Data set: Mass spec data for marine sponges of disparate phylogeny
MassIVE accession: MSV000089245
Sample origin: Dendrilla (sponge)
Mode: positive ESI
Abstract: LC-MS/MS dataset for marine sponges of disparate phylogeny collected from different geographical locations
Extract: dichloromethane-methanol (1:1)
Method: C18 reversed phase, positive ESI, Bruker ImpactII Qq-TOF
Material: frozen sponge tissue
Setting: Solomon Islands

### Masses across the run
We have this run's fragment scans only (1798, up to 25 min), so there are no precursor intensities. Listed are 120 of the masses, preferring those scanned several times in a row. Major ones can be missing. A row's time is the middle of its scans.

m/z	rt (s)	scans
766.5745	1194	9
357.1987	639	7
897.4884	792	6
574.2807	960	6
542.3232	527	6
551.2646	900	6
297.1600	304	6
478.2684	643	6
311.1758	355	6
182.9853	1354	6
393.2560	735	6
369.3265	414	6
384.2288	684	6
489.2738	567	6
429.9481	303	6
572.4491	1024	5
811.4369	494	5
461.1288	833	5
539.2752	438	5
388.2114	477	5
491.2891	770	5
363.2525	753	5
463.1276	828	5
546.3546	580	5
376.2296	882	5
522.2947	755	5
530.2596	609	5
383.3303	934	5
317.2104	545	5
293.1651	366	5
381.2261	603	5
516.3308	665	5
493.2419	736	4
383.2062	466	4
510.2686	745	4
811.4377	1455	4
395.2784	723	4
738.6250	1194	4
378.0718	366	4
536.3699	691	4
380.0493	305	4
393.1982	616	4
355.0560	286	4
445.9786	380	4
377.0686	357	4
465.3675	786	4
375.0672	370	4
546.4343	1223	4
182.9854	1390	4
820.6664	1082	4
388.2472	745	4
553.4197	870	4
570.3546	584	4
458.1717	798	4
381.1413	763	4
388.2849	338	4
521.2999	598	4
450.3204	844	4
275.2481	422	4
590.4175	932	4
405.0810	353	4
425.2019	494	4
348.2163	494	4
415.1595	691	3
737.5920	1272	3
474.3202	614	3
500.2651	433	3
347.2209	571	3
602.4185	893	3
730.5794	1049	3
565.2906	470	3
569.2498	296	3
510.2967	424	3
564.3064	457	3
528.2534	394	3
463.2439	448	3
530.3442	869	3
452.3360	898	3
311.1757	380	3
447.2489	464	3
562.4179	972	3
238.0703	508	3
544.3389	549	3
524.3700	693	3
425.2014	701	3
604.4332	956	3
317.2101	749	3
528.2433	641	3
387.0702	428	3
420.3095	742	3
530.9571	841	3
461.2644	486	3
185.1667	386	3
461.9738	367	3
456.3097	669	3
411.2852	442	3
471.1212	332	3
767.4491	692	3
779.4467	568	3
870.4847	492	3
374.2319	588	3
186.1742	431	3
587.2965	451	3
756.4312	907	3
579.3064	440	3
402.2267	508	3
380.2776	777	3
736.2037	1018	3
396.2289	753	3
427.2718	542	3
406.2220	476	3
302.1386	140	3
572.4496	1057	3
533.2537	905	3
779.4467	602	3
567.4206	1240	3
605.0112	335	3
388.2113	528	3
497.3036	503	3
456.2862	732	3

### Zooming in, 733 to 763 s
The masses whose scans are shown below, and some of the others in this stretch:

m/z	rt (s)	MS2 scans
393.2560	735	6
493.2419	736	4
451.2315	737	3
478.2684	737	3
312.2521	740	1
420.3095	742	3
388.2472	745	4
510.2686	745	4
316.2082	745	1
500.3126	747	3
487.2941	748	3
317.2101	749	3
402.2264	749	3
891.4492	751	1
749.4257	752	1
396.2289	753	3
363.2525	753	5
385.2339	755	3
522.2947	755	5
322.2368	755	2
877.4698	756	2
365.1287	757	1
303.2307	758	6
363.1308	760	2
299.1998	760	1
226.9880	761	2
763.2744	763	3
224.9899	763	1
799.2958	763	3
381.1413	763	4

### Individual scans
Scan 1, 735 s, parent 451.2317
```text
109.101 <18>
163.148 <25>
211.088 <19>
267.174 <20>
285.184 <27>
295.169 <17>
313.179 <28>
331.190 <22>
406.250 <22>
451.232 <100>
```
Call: Ion C24H35O8+, likely [M+H]+ of C24H34O8; structure open.
Peak assignments: 451.232 = C24H35O8+ (precursor); 331.190 = C20H27O4+; 313.179 = C20H25O3+; 285.184 = C19H25O2+; 267.174 = C19H23O+; 163.148 = C12H19+; 109.101 = C8H13+

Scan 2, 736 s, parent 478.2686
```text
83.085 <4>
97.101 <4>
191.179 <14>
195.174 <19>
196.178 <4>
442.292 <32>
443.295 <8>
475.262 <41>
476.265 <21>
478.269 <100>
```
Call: Composition C25H42ClNNaO4+; not identified further. This scan alone may not settle the call.

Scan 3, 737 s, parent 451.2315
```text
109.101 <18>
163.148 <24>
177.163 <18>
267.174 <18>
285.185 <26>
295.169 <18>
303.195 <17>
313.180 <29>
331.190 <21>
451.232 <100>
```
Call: Ion C24H35O8+, likely [M+H]+ of C24H34O8; structure open.
Peak assignments: 451.232 = C24H35O8+ (precursor); 331.190 = C20H27O4+; 313.180 = C20H25O3+; 303.195 = C19H27O3+; 285.185 = C19H25O2+; 267.174 = C19H23O+; 177.163 = C13H21+; 163.148 = C12H19+; 109.101 = C8H13+

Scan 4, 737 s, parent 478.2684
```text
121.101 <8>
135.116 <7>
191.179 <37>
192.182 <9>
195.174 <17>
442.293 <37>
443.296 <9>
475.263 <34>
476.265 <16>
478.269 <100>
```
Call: Ion C25H42ClNNaO4+, likely [M+Na]+ of C25H42ClNO4; structure open. This scan alone may not settle the call.
Peak assignments: 442.293 = C25H41NNaO4+ (loss of HCl); 195.174 = C13H23O+; 191.179 = C14H23+; 135.116 = C10H15+; 121.101 = C9H13+

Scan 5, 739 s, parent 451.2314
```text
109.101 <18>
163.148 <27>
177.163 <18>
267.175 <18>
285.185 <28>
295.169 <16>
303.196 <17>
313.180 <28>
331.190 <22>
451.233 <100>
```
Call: Ion C24H35O8+, likely [M+H]+ of C24H34O8; structure open.
Peak assignments: 451.233 = C24H35O8+ (precursor); 331.190 = C20H27O4+; 313.180 = C20H25O3+; 303.196 = C19H27O3+; 285.185 = C19H25O2+; 267.175 = C19H23O+; 177.163 = C13H21+; 163.148 = C12H19+; 109.101 = C8H13+

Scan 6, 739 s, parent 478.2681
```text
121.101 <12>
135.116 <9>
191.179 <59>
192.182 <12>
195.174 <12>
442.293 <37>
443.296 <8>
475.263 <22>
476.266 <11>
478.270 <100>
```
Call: Ion C25H42ClNNaO4+, likely [M+Na]+ of C25H42ClNO4; structure open. This scan alone may not settle the call.
Peak assignments: 442.293 = C25H41NNaO4+ (loss of HCl); 195.174 = C13H23O+; 191.179 = C14H23+; 135.116 = C10H15+; 121.101 = C9H13+

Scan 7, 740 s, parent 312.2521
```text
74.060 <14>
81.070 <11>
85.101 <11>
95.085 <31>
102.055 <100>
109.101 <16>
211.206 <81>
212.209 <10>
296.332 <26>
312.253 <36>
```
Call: Formula C18H33NO3, ion [M+H]+. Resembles C14-homoserine lactone (C(C)CCCCCCCCCCCC(=O)NC1CCOC1=O) but not peak for peak; possibly an isomer. Branching and double-bond position are not determined by this spectrum.
Peak assignments: 312.253 = C18H34NO3+ (precursor); 211.206 = C14H27O+; 109.101 = C8H13+; 102.055 = C4H8NO2+; 95.085 = C7H11+; 85.101 = C6H13+; 81.070 = C6H9+; 74.060 = C3H8NO+

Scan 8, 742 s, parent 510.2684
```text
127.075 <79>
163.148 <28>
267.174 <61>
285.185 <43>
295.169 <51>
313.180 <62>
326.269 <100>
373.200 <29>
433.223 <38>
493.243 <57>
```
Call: Composition C26H40NO9+; not identified further.
Peak assignments: 493.243 = C26H37O9+ (loss of NH3); 433.223 = C24H33O7+ (loss of C2H7NO2); 373.200 = C22H29O5+; 326.269 = C19H36NO3+; 313.180 = C20H25O3+; 285.185 = C19H25O2+; 267.174 = C19H23O+; 163.148 = C12H19+; 127.075 = C7H11O2+

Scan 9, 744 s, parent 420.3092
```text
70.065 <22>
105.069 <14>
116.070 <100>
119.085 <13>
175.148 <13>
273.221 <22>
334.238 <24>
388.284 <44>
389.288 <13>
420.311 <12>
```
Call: Ion C25H42NO4+, likely [M+H]+ of C25H41NO4; structure open.
Peak assignments: 420.311 = C25H42NO4+ (precursor); 388.284 = C24H38NO3+ (loss of CH4O); 334.238 = C20H32NO3+ (loss of C5H10O); 273.221 = C19H29O+; 175.148 = C13H19+; 119.085 = C9H11+; 116.070 = C5H10NO2+; 105.069 = C8H9+; 70.065 = C4H8N+

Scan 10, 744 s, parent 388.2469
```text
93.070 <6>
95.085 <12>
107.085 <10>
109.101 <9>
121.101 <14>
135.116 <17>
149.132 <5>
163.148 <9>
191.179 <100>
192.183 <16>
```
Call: Composition C23H34NO4+; not identified further.
Peak assignments: 191.179 = C14H23+; 163.148 = C12H19+; 149.132 = C11H17+; 135.116 = C10H15+; 121.101 = C9H13+; 109.101 = C8H13+; 107.085 = C8H11+; 95.085 = C7H11+; 93.070 = C7H9+

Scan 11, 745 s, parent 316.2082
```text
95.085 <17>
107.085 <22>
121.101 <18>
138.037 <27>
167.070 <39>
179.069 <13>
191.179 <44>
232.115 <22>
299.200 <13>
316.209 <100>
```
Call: By mass alone: 121.101 C9H13+, 107.085 C8H11+, 95.085 C7H11+.

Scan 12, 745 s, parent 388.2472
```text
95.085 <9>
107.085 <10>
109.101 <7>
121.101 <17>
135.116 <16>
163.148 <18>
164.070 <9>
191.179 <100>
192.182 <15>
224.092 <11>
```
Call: Ion C23H34NO4+, likely [M+H]+ of C23H33NO4; structure open.
Peak assignments: 224.092 = C11H14NO4+; 191.179 = C14H23+; 164.070 = C9H10NO2+; 163.148 = C12H19+; 135.116 = C10H15+; 121.101 = C9H13+; 109.101 = C8H13+; 107.085 = C8H11+; 95.085 = C7H11+

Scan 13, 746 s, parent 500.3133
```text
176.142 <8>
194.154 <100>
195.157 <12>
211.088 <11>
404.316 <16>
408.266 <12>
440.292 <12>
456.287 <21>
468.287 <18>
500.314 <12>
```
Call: Mass differences fit CH4O to 468.287, C2H4O2 to 440.292.

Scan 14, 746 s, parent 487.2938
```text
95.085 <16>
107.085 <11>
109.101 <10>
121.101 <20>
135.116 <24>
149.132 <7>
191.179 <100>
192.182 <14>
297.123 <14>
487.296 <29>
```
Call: By mass alone: 149.132 C11H17+, 135.116 C10H15+, 121.101 C9H13+, 109.101 C8H13+, 107.085 C8H11+, 95.085 C7H11+. Ranked ion formulas (unconfirmed): C31H39N2O3+, score 0.26.

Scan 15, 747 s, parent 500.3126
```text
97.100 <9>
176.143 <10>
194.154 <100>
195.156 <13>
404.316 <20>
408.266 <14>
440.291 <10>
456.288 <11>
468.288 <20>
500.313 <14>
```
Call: Mass differences fit C2H4O2 to 440.291. By mass alone: 97.100 C7H13+. Ranked ion formulas (unconfirmed): C26H47NO6P+, score 0.43.

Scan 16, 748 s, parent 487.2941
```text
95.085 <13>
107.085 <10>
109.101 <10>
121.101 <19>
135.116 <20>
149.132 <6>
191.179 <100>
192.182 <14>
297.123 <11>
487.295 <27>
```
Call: By mass alone: 149.132 C11H17+, 135.116 C10H15+, 121.101 C9H13+, 109.101 C8H13+, 107.085 C8H11+, 95.085 C7H11+. Ranked ion formulas (unconfirmed): C31H39N2O3+, score 0.29.

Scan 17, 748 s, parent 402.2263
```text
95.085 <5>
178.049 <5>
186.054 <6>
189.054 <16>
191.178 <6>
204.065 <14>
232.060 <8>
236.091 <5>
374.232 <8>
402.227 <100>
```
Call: Ion C23H32NO5+, likely [M+H]+ of C23H31NO5; structure open.
Peak assignments: 402.227 = C23H32NO5+ (precursor); 374.232 = C22H32NO4+ (loss of CO); 236.091 = C12H14NO4+; 232.060 = C12H10NO4+; 204.065 = C11H10NO3+; 191.178 = C14H23+; 189.054 = C11H9O3+; 186.054 = C11H8NO2+; 178.049 = C9H8NO3+; 95.085 = C7H11+

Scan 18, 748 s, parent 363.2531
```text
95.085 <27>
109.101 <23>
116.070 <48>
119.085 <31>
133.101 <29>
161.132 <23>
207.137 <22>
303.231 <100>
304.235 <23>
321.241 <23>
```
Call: Ion C22H35O4+, likely [M+H]+ of C22H34O4; structure open. Likely class: Prenol lipids.
Peak assignments: 321.241 = C20H33O3+ (loss of C2H2O); 303.231 = C20H31O2+ (loss of C2H4O2); 207.137 = C13H19O2+; 161.132 = C12H17+; 133.101 = C10H13+; 119.085 = C9H11+; 109.101 = C8H13+; 95.085 = C7H11+

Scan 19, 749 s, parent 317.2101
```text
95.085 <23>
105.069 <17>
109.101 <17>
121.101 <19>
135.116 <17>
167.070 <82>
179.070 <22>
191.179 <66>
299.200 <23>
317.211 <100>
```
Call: Composition C20H29O3+; not identified further.
Peak assignments: 317.211 = C20H29O3+ (precursor); 299.200 = C20H27O2+ (loss of H2O); 191.179 = C14H23+; 179.070 = C10H11O3+; 167.070 = C9H11O3+; 135.116 = C10H15+; 121.101 = C9H13+; 109.101 = C8H13+; 105.069 = C8H9+; 95.085 = C7H11+

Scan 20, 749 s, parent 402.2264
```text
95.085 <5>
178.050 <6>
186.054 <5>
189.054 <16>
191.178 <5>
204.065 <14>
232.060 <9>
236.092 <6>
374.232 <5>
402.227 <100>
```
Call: Ion C23H32NO5+, likely [M+H]+ of C23H31NO5; structure open.
Peak assignments: 402.227 = C23H32NO5+ (precursor); 374.232 = C22H32NO4+ (loss of CO); 236.092 = C12H14NO4+; 232.060 = C12H10NO4+; 204.065 = C11H10NO3+; 191.178 = C14H23+; 189.054 = C11H9O3+; 186.054 = C11H8NO2+; 178.050 = C9H8NO3+; 95.085 = C7H11+

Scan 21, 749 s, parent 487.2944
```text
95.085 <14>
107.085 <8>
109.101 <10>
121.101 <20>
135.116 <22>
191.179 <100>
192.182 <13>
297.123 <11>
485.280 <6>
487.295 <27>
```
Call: By mass alone: 135.116 C10H15+, 121.101 C9H13+, 109.101 C8H13+, 107.085 C8H11+, 95.085 C7H11+. Ranked ion formulas (unconfirmed): C31H39N2O3+, score 0.35.

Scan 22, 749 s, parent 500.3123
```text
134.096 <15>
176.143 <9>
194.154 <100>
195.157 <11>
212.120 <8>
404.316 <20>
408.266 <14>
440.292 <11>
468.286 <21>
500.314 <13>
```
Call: Mass differences fit CH4O to 468.286, C2H4O2 to 440.292. By mass alone: 134.096 C9H12N+. Ranked ion formulas (unconfirmed): C26H47NO6P+, score 0.48.

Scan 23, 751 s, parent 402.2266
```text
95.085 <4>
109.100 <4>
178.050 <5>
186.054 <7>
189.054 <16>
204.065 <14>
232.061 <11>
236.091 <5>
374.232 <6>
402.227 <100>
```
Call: Ion C23H32NO5+, likely [M+H]+ of C23H31NO5; structure open.
Peak assignments: 402.227 = C23H32NO5+ (precursor); 374.232 = C22H32NO4+ (loss of CO); 236.091 = C12H14NO4+; 232.061 = C12H10NO4+; 204.065 = C11H10NO3+; 189.054 = C11H9O3+; 186.054 = C11H8NO2+; 178.050 = C9H8NO3+; 109.100 = C8H13+; 95.085 = C7H11+

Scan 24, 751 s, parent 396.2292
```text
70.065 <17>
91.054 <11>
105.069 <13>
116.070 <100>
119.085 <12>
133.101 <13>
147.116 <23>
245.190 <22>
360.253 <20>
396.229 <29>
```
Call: Mass differences fit HCl to 360.253. By mass alone: 147.116 C11H15+, 133.101 C10H13+, 119.085 C9H11+, 116.070 C5H10NO2+, 105.069 C8H9+, 91.054 C7H7+, 70.065 C4H8N+. Ranked ion formulas (unconfirmed): C21H35NO4P+, score 0.50.

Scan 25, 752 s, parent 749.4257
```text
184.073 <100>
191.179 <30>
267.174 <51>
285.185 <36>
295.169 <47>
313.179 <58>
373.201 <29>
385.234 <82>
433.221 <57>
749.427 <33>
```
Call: No annotation.

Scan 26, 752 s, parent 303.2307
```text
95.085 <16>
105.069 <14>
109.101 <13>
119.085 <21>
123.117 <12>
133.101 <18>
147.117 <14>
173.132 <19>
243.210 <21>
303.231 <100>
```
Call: Composition C20H31O2+; not identified further.
Peak assignments: 303.231 = C20H31O2+ (precursor); 243.210 = C18H27+ (loss of C2H4O2); 173.132 = C13H17+; 147.117 = C11H15+; 133.101 = C10H13+; 123.117 = C9H15+; 119.085 = C9H11+; 109.101 = C8H13+; 105.069 = C8H9+; 95.085 = C7H11+

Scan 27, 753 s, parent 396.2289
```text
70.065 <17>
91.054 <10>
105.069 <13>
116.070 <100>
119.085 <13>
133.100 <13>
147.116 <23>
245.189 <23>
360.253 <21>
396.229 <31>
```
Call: Ranked ion formulas (unconfirmed): C21H35NO4P+, score 0.57. If C21H35NO4P+: assigned product ions: 245.189 C17H25O+, 147.116 C11H15+, 133.100 C10H13+, 119.085 C9H11+, 105.069 C8H9+, 91.054 C7H7+, 70.065 C4H8N+.

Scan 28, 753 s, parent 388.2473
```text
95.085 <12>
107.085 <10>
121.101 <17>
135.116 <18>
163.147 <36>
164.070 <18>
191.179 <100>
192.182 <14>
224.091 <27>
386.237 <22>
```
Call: Ion C23H34NO4+, likely [M+H]+ of C23H33NO4; structure open.
Peak assignments: 224.091 = C11H14NO4+; 191.179 = C14H23+; 164.070 = C9H10NO2+; 163.147 = C12H19+; 135.116 = C10H15+; 121.101 = C9H13+; 107.085 = C8H11+; 95.085 = C7H11+

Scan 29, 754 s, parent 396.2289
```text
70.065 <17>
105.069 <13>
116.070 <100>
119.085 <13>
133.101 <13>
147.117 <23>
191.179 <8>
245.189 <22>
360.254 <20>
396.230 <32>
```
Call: Ranked ion formulas (unconfirmed): C21H35NO4P+, score 0.60. If C21H35NO4P+: peaks explained: 245.189 C17H25O+, 191.179 C14H23+, 147.117 C11H15+, 133.101 C10H13+, 119.085 C9H11+, 105.069 C8H9+, 70.065 C4H8N+.

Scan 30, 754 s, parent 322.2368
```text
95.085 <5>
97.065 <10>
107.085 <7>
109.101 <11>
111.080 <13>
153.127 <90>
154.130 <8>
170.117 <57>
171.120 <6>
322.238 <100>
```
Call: Composition C19H32NO3+; not identified further.
Peak assignments: 322.238 = C19H32NO3+ (precursor); 170.117 = C9H16NO2+; 153.127 = C10H17O+; 111.080 = C7H11O+; 109.101 = C8H13+; 107.085 = C8H11+; 97.065 = C6H9O+; 95.085 = C7H11+

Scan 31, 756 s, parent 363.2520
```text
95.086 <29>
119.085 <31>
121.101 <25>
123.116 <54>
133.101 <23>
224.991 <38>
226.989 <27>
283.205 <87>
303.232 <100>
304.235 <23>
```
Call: Ion C22H35O4+, likely [M+H]+ of C22H34O4; structure open.
Peak assignments: 303.232 = C20H31O2+ (loss of C2H4O2); 283.205 = C20H27O+; 133.101 = C10H13+; 123.116 = C9H15+; 121.101 = C9H13+; 119.085 = C9H11+; 95.086 = C7H11+

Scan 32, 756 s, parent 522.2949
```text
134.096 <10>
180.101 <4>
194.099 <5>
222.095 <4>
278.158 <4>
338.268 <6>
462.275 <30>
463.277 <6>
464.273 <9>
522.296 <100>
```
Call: Mass differences fit C2H4O2 to 462.275. By mass alone: 134.096 C9H12N+.

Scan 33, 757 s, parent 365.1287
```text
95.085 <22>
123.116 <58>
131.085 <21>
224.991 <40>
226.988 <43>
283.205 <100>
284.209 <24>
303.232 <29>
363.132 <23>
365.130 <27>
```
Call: By mass alone: 131.085 C10H11+, 123.116 C9H15+, 95.085 C7H11+.

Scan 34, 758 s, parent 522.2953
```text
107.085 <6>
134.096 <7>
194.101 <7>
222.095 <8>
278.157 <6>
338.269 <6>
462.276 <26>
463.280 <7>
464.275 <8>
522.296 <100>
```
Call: Best ion formula, uncertain: C33H41NNaO3+. This ion alone may not settle the call.
Peak assignments: 522.296 = C33H41NNaO3+ (precursor); 462.276 = C31H37NNaO+ (loss of C2H4O2); 134.096 = C9H12N+; 107.085 = C8H11+

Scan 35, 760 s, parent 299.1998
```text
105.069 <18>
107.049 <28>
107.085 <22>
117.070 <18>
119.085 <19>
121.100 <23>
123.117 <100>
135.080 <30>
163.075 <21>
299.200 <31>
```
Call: Composition C20H27O2+; not identified further.
Peak assignments: 299.200 = C20H27O2+ (precursor); 163.075 = C10H11O2+; 135.080 = C9H11O+; 123.117 = C9H15+; 121.100 = C9H13+; 119.085 = C9H11+; 117.070 = C9H9+; 107.085 = C8H11+; 107.049 = C7H7O+; 105.069 = C8H9+

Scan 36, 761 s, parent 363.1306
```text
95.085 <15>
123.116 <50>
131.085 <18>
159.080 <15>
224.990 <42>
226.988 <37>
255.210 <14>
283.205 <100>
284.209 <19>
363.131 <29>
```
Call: Best ion formula, uncertain: C20H28BrO+. This ion alone may not settle the call.
Peak assignments: 363.131 = C20H28BrO+ (precursor); 283.205 = C20H27O+ (loss of HBr); 255.210 = C19H27+; 224.990 = C10H10BrO+; 159.080 = C11H11O+; 131.085 = C10H11+; 123.116 = C9H15+; 95.085 = C7H11+

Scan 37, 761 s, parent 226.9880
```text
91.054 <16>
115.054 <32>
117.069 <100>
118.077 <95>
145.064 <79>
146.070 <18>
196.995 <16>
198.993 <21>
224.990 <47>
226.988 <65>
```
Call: Best ion formula, uncertain: C10H10BrO+. The selected precursor is its M+2 isotope peak.

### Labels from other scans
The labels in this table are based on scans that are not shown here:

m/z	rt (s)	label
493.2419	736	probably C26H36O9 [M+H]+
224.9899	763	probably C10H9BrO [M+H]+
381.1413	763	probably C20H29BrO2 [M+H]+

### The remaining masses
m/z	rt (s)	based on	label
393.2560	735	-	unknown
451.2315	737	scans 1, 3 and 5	probably C24H34O8 [M+H]+
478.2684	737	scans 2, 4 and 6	probably C25H42ClNO4 [M+Na]+
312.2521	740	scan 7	tentatively C14-homoserine lactone or an isomer, C18H33NO3 [M+H]+
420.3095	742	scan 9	probably C25H41NO4 [M+H]+
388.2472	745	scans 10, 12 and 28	probably C23H33NO4 [M+H]+
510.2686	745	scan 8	C26H40NO9+
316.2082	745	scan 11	unknown
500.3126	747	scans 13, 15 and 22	unknown
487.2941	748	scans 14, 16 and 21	unknown
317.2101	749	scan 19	C20H29O3+
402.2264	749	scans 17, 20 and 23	probably C23H31NO5 [M+H]+
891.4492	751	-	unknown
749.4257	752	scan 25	unknown
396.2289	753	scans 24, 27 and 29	unknown
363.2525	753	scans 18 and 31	probably C22H34O4 [M+H]+
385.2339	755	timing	probably [M+Na]+ of the molecule that gives 363.2525 (C22H34O4)
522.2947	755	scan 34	tentatively C33H41NNaO3+
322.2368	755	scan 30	C19H32NO3+
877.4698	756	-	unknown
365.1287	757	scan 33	unknown
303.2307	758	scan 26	C20H31O2+
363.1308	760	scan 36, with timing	probably [M+H-H2O]+ of the molecule that gives 381.1413 (C20H29BrO2)
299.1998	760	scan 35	C20H27O2+
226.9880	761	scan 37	perhaps an isotope peak of C10H10BrO+
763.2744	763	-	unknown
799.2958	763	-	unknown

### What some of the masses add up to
- At 753 s, 2 masses probably come from one molecule, C22H34O4: 363.2525 [M+H]+ and 385.2339 [M+Na]+.
- At 763 s, 2 masses probably come from one molecule, C20H29BrO2: 381.1413 [M+H]+ and 363.1308 [M+H-H2O]+.